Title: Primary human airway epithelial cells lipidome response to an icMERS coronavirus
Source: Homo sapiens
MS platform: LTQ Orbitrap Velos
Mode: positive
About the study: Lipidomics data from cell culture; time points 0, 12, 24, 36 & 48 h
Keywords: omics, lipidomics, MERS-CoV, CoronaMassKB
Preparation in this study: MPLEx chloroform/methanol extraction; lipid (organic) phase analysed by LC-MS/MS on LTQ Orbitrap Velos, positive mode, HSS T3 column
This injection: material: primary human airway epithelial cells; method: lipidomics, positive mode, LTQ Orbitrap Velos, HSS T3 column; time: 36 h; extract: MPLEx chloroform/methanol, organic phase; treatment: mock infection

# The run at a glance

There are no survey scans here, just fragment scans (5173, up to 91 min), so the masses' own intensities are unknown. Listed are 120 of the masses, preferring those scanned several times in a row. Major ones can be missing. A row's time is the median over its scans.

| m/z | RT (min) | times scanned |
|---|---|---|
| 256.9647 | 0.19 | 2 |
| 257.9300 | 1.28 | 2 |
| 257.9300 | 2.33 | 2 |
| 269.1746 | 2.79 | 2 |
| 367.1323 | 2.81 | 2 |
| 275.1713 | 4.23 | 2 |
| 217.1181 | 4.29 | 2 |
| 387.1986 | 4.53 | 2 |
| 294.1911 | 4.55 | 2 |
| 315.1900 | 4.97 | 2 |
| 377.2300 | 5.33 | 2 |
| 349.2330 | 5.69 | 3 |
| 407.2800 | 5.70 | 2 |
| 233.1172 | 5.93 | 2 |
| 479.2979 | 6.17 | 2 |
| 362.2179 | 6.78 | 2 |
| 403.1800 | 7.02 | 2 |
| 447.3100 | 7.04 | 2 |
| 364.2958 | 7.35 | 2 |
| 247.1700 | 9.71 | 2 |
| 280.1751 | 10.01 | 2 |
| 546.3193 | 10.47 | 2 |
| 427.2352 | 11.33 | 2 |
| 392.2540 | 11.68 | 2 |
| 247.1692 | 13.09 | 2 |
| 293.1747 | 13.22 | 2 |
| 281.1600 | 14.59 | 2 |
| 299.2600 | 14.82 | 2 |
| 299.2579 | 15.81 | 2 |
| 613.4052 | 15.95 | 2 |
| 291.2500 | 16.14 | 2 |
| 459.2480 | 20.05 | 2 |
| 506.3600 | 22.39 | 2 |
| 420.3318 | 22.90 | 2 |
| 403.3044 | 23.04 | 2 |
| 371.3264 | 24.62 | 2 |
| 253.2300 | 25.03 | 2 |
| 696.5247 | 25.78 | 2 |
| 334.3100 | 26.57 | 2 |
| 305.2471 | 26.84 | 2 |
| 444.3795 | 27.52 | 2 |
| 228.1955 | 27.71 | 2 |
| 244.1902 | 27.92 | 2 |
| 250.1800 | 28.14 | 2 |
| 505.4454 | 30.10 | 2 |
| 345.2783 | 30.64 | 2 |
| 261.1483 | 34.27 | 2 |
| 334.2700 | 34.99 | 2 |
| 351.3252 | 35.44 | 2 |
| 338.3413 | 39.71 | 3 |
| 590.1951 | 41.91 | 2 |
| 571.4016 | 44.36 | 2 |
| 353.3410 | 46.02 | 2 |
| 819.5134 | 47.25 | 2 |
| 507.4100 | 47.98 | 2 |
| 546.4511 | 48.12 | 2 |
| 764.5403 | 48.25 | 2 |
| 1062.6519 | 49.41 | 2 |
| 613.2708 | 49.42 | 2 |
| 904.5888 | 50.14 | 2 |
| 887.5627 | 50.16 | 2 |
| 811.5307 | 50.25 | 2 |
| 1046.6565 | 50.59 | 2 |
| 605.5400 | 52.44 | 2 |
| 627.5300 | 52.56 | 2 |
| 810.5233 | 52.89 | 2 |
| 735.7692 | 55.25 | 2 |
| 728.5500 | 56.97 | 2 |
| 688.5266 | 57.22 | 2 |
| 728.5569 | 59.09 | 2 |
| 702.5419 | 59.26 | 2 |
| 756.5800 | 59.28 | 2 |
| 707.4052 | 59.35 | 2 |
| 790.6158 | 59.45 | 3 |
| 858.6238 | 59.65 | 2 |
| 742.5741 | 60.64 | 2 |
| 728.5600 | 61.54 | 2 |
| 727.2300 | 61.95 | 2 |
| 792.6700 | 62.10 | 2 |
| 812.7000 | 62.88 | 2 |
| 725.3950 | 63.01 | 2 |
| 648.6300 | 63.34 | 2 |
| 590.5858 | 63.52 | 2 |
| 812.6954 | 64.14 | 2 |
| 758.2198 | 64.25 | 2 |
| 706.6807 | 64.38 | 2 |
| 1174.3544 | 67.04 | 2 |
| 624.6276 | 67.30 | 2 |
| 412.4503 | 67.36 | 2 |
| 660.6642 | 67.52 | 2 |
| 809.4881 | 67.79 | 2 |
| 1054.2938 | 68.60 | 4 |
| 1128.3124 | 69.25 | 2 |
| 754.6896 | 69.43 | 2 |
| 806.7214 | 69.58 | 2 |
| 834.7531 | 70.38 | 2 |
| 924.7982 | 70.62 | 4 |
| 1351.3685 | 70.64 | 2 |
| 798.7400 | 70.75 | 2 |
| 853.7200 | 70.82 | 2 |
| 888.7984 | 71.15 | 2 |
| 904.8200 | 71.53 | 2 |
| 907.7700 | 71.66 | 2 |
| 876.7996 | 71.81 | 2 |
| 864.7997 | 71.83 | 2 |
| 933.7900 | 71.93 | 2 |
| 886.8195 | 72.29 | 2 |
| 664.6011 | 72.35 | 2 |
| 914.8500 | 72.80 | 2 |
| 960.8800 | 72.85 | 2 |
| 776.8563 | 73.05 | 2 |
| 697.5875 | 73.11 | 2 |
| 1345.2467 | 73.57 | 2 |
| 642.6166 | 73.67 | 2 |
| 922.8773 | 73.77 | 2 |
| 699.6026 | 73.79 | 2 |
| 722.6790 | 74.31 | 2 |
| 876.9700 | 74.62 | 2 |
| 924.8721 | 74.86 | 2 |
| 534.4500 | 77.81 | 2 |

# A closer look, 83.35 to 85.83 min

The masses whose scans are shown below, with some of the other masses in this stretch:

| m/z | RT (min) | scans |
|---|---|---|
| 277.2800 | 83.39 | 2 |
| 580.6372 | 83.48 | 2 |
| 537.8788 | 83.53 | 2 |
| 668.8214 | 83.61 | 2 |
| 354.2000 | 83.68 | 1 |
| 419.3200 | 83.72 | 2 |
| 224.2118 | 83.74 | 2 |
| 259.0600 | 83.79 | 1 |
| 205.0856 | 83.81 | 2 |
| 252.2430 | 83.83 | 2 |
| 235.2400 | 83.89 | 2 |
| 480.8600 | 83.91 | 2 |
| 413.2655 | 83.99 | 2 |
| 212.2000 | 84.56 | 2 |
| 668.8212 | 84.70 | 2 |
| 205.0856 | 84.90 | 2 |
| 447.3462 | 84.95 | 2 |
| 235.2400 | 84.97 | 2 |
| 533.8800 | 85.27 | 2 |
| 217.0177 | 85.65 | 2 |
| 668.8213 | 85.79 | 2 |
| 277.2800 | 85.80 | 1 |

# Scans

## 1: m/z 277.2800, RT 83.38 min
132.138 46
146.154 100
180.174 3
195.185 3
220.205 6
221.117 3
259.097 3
Formula: undetermined. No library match.

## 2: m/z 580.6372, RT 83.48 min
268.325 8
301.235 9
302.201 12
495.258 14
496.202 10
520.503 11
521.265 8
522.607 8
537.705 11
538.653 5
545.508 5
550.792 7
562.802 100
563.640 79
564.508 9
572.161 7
Likely inorganic or metal-containing ion.

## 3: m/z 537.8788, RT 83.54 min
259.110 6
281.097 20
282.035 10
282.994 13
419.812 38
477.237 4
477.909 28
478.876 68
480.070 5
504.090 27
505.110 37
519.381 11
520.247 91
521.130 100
Likely inorganic or metal-containing ion. A better scan would help confirm this.

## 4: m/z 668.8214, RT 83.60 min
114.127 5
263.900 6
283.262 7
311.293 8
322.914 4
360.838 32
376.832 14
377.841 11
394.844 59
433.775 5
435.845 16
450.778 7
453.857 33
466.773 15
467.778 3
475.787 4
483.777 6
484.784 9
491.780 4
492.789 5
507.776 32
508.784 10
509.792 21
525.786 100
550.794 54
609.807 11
Likely inorganic or metal-containing ion.

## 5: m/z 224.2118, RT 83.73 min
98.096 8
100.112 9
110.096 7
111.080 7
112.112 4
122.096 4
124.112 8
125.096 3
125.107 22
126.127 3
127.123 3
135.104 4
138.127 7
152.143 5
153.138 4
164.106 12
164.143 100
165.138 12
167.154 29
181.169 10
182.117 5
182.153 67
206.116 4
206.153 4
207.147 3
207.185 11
C13H26N3+; most likely C13H25N3 as [M+H]+. No structure assigned.
Possible structures for C13H25N3 [M+H]+ (probability): CC(C)C1N2CC3(C)CN1CC(C)(C2)C3N, p=0.11 | none of these, p=0.89
Fragment ions: 98.096 C6H12N+ | 100.112 C6H14N+ | 110.096 C7H12N+ | 112.112 C7H14N+ | 124.112 C8H14N+ | 125.107 C7H13N2+ | 138.127 C9H16N+ | 152.143 C10H18N+ | 164.143 C11H18N+ | 165.138 C10H17N2+ | 167.154 C10H19N2+ | 181.169 C11H21N2+ | 207.185 C13H23N2+

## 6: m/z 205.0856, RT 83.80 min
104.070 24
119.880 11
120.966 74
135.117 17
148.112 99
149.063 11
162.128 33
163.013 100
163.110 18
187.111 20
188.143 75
Formula: undetermined. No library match.

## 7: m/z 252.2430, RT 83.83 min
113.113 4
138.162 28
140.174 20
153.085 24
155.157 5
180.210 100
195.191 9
The ion is C15H30N3+. A better scan would help confirm this. Much of the strong signal is not assigned to this ion.

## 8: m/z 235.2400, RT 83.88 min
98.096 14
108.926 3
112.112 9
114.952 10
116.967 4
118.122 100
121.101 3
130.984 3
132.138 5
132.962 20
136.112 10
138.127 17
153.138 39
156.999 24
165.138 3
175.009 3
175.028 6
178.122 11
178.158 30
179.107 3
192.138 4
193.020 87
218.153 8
Possibly a dimer of the ion at 118.122. Formula: undetermined. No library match.

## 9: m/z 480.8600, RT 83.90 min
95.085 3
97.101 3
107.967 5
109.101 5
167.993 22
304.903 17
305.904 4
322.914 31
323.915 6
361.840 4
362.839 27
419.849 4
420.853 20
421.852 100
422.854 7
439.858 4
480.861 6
Likely inorganic or metal-containing ion.

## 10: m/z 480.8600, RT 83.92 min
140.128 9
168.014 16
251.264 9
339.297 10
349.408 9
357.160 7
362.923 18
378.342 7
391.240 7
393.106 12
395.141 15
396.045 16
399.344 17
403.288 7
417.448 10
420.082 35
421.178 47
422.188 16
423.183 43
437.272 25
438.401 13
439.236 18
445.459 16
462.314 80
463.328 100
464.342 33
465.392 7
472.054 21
Likely inorganic or metal-containing ion. A better scan would help confirm this.

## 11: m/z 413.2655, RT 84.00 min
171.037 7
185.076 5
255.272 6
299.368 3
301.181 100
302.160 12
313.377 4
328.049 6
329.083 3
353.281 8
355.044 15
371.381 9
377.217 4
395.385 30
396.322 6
Best ion formula, uncertain: C24H38NaO4+. Likely class: Phenol esters.
Fragment ions: 301.181 C19H25O3+

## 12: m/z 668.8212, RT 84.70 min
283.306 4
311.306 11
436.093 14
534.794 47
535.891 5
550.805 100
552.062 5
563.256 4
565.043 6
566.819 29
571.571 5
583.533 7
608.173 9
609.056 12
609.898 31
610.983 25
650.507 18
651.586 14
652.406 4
Likely inorganic or metal-containing ion.

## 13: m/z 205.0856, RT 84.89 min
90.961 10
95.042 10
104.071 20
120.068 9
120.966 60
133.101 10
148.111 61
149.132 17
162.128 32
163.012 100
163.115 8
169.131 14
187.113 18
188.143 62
By mass alone: 133.101 C10H13+. Formula: undetermined. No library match.

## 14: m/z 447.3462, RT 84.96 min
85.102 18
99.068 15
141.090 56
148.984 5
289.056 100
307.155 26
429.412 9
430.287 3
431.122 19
Best ion formula, uncertain: C28H47O4+. Much of the strong signal is not assigned to this ion.

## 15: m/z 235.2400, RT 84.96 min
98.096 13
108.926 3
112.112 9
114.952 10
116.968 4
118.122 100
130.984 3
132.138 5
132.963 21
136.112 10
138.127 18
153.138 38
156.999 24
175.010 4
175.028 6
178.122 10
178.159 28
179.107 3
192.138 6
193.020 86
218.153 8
Possibly a dimer of the ion at 118.122. Formula: undetermined. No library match.

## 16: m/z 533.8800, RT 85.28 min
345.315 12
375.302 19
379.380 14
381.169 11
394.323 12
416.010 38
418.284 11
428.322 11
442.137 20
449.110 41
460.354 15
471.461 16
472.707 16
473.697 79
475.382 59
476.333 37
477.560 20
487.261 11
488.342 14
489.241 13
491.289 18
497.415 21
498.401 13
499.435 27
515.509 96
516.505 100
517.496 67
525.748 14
Likely inorganic or metal-containing ion. A better scan would help confirm this.

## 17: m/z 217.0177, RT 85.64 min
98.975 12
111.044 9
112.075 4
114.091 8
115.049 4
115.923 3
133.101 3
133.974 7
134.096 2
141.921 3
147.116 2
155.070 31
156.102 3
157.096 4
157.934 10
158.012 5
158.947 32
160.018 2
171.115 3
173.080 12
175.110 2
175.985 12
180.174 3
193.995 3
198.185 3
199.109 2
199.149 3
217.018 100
Formula: undetermined. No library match.

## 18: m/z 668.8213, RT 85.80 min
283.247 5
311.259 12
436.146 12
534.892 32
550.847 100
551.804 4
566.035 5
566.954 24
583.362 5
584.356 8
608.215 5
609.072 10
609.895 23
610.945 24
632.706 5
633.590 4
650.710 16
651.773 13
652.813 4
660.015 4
Likely inorganic or metal-containing ion. A better scan would help confirm this.

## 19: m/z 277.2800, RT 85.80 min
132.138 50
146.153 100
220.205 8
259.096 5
Formula: undetermined. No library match.

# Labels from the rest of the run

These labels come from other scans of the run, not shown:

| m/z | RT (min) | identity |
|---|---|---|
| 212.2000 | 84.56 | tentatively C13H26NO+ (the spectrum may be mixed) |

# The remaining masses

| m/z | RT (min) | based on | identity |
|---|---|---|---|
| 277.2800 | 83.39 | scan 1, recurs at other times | not assigned (perhaps background, or a peak's tail) |
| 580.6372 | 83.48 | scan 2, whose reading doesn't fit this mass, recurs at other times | not assigned (perhaps background, or a peak's tail) |
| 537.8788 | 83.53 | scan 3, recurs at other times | probably an inorganic or metal-containing ion (perhaps background, or a peak's tail) |
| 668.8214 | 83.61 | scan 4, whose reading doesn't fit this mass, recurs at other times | not assigned (perhaps background, or a peak's tail) |
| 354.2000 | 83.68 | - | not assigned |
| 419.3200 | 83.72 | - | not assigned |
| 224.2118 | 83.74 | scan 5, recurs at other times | probably C13H25N3 [M+H]+ (perhaps background, or a peak's tail) |
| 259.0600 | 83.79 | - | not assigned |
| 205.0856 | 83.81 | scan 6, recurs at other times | not assigned (perhaps background, or a peak's tail) |
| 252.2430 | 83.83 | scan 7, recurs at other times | probably C15H30N3+ (the spectrum may be mixed) (perhaps background, or a peak's tail) |
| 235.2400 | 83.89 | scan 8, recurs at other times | not assigned (perhaps background, or a peak's tail) |
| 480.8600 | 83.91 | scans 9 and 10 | probably an inorganic or metal-containing ion |
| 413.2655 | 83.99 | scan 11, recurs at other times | tentatively C24H38NaO4+ (perhaps background, or a peak's tail) |
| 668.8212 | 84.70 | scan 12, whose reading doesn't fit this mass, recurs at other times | not assigned (perhaps background, or a peak's tail) |
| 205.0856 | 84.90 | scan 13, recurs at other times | not assigned (perhaps background, or a peak's tail) |
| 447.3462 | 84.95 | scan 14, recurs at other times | tentatively C28H47O4+ (the spectrum may be mixed) (perhaps background, or a peak's tail) |
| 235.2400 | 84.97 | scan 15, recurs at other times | not assigned (perhaps background, or a peak's tail) |
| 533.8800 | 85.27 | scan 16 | probably an inorganic or metal-containing ion |
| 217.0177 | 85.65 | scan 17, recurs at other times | not assigned (perhaps background, or a peak's tail) |
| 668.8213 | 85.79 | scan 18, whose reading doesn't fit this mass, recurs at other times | not assigned (perhaps background, or a peak's tail) |
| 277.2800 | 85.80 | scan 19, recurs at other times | not assigned (perhaps background, or a peak's tail) |